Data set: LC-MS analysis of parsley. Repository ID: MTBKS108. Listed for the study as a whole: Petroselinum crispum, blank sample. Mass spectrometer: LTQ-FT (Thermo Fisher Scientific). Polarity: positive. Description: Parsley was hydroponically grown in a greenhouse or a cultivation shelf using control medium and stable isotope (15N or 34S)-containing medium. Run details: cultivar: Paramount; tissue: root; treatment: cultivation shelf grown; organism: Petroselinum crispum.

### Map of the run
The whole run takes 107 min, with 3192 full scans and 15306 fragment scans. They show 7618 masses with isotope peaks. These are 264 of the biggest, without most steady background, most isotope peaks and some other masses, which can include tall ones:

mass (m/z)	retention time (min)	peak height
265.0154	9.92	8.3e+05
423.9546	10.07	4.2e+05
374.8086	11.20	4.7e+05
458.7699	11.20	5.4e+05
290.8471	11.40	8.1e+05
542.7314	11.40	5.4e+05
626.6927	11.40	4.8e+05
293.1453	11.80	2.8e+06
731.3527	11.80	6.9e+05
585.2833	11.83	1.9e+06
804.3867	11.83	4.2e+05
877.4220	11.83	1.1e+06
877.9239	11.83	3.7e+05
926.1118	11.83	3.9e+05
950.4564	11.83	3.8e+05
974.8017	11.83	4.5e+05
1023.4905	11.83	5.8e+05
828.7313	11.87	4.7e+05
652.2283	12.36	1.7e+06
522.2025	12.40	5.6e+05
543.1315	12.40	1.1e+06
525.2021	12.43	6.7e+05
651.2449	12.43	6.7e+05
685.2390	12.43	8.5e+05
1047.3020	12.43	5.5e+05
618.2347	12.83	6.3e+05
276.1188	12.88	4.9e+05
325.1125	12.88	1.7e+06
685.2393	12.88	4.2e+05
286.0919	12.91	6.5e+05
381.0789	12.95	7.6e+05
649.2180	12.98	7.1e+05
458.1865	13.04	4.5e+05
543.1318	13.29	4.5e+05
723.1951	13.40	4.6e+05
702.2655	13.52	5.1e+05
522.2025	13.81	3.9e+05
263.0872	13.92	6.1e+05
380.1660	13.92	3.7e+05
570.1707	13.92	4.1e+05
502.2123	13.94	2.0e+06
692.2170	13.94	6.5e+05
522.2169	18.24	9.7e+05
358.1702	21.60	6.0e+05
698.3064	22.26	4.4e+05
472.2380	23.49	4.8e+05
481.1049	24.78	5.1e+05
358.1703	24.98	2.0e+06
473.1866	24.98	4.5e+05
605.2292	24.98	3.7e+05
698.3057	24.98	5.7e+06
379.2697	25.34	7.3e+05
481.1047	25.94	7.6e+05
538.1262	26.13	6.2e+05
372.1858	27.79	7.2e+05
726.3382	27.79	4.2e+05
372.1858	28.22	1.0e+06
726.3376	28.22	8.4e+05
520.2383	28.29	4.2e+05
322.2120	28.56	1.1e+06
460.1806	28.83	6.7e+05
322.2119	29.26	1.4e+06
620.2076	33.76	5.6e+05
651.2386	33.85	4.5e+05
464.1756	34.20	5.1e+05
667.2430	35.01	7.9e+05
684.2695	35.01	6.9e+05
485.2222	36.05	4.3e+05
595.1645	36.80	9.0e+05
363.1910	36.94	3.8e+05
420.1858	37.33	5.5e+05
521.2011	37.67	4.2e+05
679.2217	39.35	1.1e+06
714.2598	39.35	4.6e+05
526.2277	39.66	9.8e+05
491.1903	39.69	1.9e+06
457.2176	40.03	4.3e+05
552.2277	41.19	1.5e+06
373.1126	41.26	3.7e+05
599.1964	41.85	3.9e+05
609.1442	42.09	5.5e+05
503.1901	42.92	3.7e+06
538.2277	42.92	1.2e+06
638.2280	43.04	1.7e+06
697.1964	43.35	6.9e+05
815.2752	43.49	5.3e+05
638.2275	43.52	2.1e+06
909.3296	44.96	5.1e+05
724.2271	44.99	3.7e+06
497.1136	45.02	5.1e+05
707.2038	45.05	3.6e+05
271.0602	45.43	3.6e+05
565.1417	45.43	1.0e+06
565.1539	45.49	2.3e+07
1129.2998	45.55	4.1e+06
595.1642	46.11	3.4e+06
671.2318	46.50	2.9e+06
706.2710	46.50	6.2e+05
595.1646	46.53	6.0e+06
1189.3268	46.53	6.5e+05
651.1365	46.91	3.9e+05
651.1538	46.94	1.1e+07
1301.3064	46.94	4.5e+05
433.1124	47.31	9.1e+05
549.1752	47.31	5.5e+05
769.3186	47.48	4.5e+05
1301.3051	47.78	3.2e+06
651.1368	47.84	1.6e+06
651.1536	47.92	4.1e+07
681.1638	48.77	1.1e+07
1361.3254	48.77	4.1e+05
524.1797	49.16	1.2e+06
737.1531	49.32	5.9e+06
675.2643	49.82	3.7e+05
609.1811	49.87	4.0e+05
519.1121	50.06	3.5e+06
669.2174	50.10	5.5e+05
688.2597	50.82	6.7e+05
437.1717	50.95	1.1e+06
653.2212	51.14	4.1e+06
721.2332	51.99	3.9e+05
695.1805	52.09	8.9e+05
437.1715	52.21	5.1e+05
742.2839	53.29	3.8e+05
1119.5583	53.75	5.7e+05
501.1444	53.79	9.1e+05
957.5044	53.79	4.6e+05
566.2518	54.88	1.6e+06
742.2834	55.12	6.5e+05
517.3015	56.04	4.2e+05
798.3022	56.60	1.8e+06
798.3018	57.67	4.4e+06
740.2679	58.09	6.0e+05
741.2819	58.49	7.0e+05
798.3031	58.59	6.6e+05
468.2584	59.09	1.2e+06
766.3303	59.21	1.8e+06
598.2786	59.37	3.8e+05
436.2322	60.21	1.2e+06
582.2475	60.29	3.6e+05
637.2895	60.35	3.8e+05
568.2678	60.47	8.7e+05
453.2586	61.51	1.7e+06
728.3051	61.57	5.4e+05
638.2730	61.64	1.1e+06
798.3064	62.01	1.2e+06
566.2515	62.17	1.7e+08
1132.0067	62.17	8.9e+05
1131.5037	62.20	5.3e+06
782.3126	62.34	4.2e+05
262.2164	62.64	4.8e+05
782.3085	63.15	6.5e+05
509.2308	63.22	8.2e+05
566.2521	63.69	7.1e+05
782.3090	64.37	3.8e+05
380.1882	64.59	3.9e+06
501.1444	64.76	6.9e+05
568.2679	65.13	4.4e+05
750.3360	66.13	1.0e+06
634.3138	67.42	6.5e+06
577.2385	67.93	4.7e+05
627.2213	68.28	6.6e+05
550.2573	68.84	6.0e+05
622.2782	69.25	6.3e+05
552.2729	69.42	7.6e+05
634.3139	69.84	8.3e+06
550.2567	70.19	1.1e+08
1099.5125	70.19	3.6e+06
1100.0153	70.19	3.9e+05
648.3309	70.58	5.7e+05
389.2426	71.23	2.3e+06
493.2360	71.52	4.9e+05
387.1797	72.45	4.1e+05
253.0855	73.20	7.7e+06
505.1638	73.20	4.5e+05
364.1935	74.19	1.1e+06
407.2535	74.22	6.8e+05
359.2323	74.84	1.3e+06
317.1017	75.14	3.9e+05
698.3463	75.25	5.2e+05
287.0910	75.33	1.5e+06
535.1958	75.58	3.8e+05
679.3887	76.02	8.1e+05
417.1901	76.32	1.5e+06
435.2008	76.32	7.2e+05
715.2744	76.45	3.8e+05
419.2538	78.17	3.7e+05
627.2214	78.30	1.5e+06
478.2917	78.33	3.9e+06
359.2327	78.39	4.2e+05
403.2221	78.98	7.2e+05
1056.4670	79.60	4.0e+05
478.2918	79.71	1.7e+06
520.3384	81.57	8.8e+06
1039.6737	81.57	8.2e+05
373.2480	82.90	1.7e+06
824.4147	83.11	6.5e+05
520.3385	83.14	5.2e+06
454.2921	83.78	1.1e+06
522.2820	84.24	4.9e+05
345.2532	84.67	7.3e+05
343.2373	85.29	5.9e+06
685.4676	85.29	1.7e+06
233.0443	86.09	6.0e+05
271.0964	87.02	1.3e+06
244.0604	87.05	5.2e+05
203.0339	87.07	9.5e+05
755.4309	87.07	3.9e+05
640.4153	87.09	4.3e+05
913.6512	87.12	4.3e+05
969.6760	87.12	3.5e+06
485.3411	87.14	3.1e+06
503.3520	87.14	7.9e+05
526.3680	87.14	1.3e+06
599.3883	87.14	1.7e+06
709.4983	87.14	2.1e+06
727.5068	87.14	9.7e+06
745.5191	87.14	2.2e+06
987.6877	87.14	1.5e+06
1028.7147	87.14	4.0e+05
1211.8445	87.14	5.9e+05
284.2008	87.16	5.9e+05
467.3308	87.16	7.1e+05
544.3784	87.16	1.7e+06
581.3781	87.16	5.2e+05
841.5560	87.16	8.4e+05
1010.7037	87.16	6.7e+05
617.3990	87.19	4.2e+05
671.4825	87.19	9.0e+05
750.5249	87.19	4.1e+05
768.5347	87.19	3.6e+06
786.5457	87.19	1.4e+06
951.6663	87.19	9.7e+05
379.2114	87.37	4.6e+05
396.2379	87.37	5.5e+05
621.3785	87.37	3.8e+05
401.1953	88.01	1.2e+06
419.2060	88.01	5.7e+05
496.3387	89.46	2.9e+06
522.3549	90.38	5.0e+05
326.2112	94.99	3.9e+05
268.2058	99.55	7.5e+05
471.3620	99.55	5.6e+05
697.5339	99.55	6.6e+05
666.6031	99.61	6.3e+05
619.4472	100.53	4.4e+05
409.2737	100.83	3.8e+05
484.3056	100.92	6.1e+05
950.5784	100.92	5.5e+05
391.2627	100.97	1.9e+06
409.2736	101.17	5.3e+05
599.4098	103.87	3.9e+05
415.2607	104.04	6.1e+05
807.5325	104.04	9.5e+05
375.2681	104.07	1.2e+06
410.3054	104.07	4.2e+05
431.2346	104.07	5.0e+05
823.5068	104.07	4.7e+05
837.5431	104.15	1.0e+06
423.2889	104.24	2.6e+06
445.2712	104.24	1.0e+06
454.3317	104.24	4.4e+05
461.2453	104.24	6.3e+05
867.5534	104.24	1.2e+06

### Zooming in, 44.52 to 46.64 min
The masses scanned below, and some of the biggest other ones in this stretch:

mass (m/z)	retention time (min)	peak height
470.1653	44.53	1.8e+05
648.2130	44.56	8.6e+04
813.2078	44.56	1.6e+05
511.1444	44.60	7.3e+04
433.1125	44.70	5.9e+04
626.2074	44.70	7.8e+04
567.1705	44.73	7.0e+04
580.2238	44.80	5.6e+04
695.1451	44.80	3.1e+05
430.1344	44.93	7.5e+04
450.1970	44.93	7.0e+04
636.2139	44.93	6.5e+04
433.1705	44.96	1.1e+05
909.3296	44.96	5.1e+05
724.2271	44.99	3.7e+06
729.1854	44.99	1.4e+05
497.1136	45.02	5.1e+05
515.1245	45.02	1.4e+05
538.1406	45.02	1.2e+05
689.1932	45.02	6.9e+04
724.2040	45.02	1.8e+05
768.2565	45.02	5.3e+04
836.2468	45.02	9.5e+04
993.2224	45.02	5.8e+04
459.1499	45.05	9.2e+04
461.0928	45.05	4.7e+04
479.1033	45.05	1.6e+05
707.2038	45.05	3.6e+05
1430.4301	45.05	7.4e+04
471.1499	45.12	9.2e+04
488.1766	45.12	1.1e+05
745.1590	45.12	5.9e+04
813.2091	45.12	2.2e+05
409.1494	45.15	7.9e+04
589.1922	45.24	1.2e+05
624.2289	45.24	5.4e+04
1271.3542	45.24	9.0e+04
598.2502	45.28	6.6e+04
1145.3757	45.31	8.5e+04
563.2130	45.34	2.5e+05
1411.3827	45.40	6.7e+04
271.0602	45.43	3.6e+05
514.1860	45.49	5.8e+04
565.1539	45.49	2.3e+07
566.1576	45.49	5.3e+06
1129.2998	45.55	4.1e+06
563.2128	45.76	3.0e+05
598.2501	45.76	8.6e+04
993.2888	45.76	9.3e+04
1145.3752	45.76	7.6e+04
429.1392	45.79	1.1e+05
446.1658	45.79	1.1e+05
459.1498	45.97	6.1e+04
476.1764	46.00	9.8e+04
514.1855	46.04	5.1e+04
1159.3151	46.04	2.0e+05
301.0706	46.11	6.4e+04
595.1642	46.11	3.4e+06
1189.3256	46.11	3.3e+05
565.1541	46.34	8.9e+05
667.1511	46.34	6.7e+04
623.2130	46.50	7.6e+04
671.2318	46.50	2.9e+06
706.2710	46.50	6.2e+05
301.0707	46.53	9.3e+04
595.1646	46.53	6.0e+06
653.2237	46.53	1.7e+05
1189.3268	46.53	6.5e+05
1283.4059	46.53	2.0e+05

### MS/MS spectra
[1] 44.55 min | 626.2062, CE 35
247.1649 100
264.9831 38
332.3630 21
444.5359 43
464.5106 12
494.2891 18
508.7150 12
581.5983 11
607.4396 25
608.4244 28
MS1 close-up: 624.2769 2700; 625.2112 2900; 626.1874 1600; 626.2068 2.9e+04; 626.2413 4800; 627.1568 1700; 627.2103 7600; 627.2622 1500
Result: Tentative composition C28H36NO15+. This scan alone may not settle the call. Much of the strong signal is not assigned to this ion.

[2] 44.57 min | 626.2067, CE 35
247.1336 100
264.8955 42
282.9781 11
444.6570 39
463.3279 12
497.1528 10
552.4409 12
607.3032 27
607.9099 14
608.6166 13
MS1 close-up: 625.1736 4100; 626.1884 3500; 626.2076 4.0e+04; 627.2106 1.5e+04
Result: Tentative composition C28H36NO15+. Much of the strong signal is not assigned to this ion.

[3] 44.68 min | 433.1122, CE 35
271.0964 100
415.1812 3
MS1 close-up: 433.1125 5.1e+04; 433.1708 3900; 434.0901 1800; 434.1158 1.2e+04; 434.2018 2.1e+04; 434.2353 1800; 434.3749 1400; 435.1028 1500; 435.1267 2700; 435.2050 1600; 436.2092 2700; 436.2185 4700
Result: Tentative composition C21H21O10+. Confidence 0.86.
Annotated peaks: m/z 271.0964 C16H15O4+

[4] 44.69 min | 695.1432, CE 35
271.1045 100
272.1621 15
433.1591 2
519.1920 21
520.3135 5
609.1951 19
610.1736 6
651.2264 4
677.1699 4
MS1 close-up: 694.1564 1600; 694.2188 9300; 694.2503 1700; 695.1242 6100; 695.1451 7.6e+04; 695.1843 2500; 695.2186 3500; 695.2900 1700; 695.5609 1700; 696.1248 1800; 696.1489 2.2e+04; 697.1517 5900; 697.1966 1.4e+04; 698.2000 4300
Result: No formula scored well. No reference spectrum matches.

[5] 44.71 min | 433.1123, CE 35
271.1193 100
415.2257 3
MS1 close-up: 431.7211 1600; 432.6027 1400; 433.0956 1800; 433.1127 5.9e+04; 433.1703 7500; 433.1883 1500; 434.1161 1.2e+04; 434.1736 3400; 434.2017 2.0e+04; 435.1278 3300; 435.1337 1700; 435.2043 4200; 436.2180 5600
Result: Tentative composition C21H21O10+. This scan alone may not settle the call.

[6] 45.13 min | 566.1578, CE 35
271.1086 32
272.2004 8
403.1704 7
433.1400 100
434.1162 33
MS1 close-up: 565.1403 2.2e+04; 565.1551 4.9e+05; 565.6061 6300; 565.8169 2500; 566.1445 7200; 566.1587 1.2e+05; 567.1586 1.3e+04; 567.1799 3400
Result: Tentative composition C26H29O14+. What was isolated is the M+1 isotope of that ion.

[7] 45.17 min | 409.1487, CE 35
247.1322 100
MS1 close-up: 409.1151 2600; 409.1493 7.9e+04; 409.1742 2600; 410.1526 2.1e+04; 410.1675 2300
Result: Tentative composition C20H25O9+. Confidence 0.68.
Annotated peaks: m/z 247.1322 C15H19O3+

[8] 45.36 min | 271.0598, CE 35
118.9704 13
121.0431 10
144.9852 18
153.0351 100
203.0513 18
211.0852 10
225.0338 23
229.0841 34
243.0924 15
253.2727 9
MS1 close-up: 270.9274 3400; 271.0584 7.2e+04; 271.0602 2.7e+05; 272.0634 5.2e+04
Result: Tentative composition C15H11O5+. This scan alone may not settle the call. Much of the strong signal is not assigned to this ion.

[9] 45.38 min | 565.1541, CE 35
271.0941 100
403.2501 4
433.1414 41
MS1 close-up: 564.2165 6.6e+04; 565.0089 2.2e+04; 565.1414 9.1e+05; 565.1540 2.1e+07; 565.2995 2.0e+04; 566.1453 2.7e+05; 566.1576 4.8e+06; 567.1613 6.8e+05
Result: Tentative composition C26H29O14+. This scan alone may not settle the call.

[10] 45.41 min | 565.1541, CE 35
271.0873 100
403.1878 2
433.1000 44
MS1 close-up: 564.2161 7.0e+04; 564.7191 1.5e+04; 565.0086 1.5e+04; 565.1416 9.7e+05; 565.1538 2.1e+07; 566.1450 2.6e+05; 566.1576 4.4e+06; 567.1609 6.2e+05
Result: Tentative composition C26H29O14+. This scan alone may not settle the call. Much of the strong signal is not assigned to this ion.

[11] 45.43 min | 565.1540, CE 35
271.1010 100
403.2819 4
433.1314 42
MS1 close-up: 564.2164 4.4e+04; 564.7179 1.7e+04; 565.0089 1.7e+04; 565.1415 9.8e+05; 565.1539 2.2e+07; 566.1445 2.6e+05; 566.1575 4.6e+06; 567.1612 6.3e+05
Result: Tentative composition C26H29O14+. This scan alone may not settle the call.

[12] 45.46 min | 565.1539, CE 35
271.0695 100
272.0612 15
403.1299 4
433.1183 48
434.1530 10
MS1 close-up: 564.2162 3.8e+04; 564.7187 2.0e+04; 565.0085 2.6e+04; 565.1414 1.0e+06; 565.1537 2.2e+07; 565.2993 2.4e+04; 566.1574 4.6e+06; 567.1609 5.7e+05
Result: Tentative composition C26H29O14+. This scan alone may not settle the call. Much of the strong signal is not assigned to this ion.

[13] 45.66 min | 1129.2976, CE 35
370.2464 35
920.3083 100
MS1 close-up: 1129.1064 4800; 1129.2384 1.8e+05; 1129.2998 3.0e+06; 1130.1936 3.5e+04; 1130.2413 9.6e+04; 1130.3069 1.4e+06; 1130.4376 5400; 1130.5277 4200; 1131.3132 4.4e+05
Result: [2M+H]+ of C26H28O14; a weak lead is Apiin, O=c1cc(-c2ccc(O)cc2)oc2cc(OC3OC(CO)C(O)C(O)C3OC3OCC(O)(CO)C3O)cc(O)c12 or something close to it. Another ion of the same compound would help confirm this. Confidence 0.60.
Annotated peaks: m/z 920.3083 C47H52O19+•

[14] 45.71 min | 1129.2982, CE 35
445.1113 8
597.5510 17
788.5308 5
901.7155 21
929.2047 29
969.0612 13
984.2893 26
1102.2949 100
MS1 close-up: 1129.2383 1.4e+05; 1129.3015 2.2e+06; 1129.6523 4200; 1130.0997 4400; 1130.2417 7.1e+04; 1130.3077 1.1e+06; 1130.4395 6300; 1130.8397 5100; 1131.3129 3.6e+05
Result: Tentative composition C52H57O28+. Another ion of the same compound would help confirm this. Much of the strong signal is not assigned to this ion.

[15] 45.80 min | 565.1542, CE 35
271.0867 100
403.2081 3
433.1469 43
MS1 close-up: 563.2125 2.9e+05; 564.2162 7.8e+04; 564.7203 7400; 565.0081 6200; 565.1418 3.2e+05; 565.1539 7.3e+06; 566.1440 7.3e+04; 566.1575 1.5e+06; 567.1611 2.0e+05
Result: Tentative composition C26H29O14+. This scan alone may not settle the call. Much of the strong signal is not assigned to this ion.

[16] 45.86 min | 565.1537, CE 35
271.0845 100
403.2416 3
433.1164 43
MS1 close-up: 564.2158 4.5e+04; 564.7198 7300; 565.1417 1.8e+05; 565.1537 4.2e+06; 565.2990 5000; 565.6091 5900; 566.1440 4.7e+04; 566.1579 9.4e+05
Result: Tentative composition C26H29O14+. This scan alone may not settle the call. Much of the strong signal is not assigned to this ion.

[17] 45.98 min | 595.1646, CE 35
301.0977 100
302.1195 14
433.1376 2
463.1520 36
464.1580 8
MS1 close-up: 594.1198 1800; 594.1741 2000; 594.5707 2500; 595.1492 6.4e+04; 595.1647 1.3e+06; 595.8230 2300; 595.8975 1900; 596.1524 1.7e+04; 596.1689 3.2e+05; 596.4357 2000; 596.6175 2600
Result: Tentative composition C27H31O15+. This scan alone may not settle the call. Much of the strong signal is not assigned to this ion.

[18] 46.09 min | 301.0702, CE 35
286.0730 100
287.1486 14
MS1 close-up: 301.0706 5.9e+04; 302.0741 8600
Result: Composition C16H13O6+; not identified further. This scan alone may not settle the call. Much of the strong signal is not assigned to this ion.

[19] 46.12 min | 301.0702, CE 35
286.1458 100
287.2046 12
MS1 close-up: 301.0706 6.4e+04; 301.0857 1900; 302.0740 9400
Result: Composition C16H13O6+; not identified further. This scan alone may not settle the call. Much of the strong signal is not assigned to this ion.

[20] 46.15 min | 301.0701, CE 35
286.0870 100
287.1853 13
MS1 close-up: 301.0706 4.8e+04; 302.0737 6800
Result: Composition C16H13O6+; not identified further. This scan alone may not settle the call. Much of the strong signal is not assigned to this ion.

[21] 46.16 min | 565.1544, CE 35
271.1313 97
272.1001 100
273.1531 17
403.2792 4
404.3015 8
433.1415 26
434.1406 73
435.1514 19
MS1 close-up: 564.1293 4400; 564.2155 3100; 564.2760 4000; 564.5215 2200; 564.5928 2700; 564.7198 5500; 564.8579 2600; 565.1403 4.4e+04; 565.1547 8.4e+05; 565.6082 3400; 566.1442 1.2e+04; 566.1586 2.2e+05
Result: Composition C26H29O14+; not identified further. This scan alone may not settle the call.

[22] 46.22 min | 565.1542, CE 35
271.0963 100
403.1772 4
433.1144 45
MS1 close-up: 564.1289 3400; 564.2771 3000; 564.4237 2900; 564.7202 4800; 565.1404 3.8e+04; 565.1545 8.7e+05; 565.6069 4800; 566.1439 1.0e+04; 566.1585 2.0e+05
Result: Tentative composition C26H29O14+. This scan alone may not settle the call. Confidence 0.78.
Annotated peaks: m/z 433.1144 C21H21O10+; m/z 271.0963 C16H15O4+
Possible structures for C26H28O14 [M+H]+ (probability): CC(=O)OCC1OC(OC2=CC(=O)c3c(O)c(C)c(C)c(O)c3C2=O)C(OC(C)=O)C(OC(C)=O)C1OC(C)=O, p=6%; Schaftoside, O=c1cc(-c2ccc(O)cc2)oc2c(C3OCC(O)C(O)C3O)c(O)c(C3OC(CO)C(O)C(O)C3O)c(O)c12, p=5%; none of these, p=89%

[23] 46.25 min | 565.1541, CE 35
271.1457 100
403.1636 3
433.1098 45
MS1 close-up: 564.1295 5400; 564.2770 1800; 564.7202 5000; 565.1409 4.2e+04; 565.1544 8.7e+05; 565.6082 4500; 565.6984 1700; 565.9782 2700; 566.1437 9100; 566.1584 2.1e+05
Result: Tentative composition C26H29O14+. This scan alone may not settle the call.

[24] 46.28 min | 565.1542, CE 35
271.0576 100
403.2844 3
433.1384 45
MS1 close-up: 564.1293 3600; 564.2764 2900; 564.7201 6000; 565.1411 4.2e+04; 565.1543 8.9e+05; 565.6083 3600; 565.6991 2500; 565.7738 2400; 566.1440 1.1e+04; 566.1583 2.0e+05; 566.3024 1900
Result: Tentative composition C26H29O14+. This scan alone may not settle the call.

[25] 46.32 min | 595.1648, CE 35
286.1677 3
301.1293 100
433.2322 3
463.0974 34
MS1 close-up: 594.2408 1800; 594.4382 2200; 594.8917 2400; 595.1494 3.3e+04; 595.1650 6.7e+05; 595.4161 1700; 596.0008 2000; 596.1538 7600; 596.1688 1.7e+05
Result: Composition C27H31O15+; not identified further. This scan alone may not settle the call. Confidence 0.92.
Annotated peaks: m/z 301.1293 C14H21O7+

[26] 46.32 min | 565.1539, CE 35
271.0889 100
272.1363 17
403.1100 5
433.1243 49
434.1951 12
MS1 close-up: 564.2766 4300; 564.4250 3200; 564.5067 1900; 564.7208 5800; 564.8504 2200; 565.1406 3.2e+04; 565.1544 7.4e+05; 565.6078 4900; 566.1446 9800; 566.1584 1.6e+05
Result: Tentative composition C26H29O14+. This scan alone may not settle the call. Much of the strong signal is not assigned to this ion.

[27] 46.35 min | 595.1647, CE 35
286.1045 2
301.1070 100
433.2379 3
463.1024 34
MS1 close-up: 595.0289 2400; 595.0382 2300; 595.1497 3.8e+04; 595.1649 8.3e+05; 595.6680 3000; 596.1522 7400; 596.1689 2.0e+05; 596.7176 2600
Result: Tentative composition C27H31O15+. This scan alone may not settle the call. Confidence 0.90.
Annotated peaks: m/z 463.1024 C25H19O9+; m/z 301.1070 C17H17O5+

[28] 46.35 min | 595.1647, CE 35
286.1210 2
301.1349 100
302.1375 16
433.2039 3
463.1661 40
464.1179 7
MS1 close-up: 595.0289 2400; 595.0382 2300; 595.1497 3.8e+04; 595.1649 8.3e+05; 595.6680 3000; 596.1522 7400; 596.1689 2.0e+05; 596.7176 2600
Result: Tentative composition C27H31O15+. This scan alone may not settle the call. Much of the strong signal is not assigned to this ion.

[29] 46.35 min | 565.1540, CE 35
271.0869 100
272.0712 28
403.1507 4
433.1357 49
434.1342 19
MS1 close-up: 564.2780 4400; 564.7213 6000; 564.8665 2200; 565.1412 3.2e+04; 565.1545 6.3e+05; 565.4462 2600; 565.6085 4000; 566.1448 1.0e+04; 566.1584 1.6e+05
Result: Tentative composition C26H29O14+. This scan alone may not settle the call. Much of the strong signal is not assigned to this ion.

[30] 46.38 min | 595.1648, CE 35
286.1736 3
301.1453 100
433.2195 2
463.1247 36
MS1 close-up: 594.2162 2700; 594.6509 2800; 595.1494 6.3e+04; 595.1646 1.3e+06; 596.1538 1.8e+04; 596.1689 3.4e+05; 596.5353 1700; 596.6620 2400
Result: Composition C27H31O15+; not identified further. This scan alone may not settle the call.

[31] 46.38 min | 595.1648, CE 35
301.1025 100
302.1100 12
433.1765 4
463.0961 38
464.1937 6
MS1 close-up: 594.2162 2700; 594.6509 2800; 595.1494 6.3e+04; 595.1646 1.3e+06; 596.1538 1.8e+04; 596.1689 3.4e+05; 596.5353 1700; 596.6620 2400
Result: Tentative composition C27H31O15+. Confidence 0.64.
Annotated peaks: m/z 302.1100 C24H14+•; m/z 301.1025 C24H13+

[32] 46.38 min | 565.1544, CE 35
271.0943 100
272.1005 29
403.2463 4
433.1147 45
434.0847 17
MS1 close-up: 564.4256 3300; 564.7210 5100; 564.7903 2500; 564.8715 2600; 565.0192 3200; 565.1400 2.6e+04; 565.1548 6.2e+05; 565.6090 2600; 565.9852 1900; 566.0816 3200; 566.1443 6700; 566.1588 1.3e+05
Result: Tentative composition C26H29O14+. This scan alone may not settle the call.

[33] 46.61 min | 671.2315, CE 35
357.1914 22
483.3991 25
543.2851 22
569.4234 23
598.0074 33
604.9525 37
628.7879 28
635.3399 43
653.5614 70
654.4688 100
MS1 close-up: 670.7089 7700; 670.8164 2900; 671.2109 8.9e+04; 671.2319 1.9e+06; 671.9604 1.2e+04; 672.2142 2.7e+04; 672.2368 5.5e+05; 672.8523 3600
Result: Tentative composition C32H40NaO14+. Much of the strong signal is not assigned to this ion.

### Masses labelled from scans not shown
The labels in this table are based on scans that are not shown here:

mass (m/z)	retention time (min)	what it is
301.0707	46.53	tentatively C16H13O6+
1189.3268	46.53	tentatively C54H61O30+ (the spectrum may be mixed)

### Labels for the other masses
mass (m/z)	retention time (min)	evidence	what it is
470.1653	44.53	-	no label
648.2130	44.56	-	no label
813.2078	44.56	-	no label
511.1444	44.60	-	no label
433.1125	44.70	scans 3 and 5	tentatively C21H21O10+
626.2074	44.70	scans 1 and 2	tentatively C28H36NO15+ (the spectrum may be mixed)
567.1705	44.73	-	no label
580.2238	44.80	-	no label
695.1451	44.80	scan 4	no label
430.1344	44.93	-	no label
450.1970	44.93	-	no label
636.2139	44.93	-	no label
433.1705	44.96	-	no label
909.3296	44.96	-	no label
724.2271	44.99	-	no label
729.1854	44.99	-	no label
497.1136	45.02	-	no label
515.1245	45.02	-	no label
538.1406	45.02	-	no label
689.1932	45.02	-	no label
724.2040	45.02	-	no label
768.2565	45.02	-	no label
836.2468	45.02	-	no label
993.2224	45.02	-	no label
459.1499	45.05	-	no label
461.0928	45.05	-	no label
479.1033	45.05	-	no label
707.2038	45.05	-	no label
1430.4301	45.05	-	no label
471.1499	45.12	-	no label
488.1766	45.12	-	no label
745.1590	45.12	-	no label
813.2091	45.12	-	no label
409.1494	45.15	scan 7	tentatively C20H25O9+
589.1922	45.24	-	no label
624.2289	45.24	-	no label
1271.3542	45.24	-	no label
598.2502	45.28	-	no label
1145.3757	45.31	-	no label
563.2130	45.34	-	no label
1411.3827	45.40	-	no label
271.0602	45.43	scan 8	tentatively C15H11O5+ (the spectrum may be mixed)
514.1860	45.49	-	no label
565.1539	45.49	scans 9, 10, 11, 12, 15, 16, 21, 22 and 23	tentatively C26H29O14+
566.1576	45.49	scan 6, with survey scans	probably an isotope peak of 565.1539
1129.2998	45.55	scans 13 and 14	tentatively Apiin or an isomer, C26H28O14 [2M+H]+
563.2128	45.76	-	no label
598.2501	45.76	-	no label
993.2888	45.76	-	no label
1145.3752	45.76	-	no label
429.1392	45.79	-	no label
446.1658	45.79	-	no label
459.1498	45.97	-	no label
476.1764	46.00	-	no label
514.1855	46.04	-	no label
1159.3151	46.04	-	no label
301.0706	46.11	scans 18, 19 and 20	probably C16H13O6+ (the spectrum may be mixed)
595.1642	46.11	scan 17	tentatively C27H31O15+ (the spectrum may be mixed)
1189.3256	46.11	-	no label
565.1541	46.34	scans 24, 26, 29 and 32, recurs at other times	tentatively C26H29O14+ (perhaps background, or a peak's tail)
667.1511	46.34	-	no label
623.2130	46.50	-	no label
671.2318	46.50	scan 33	tentatively C32H40NaO14+ (the spectrum may be mixed)
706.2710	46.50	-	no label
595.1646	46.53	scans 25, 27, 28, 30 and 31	probably C27H31O15+
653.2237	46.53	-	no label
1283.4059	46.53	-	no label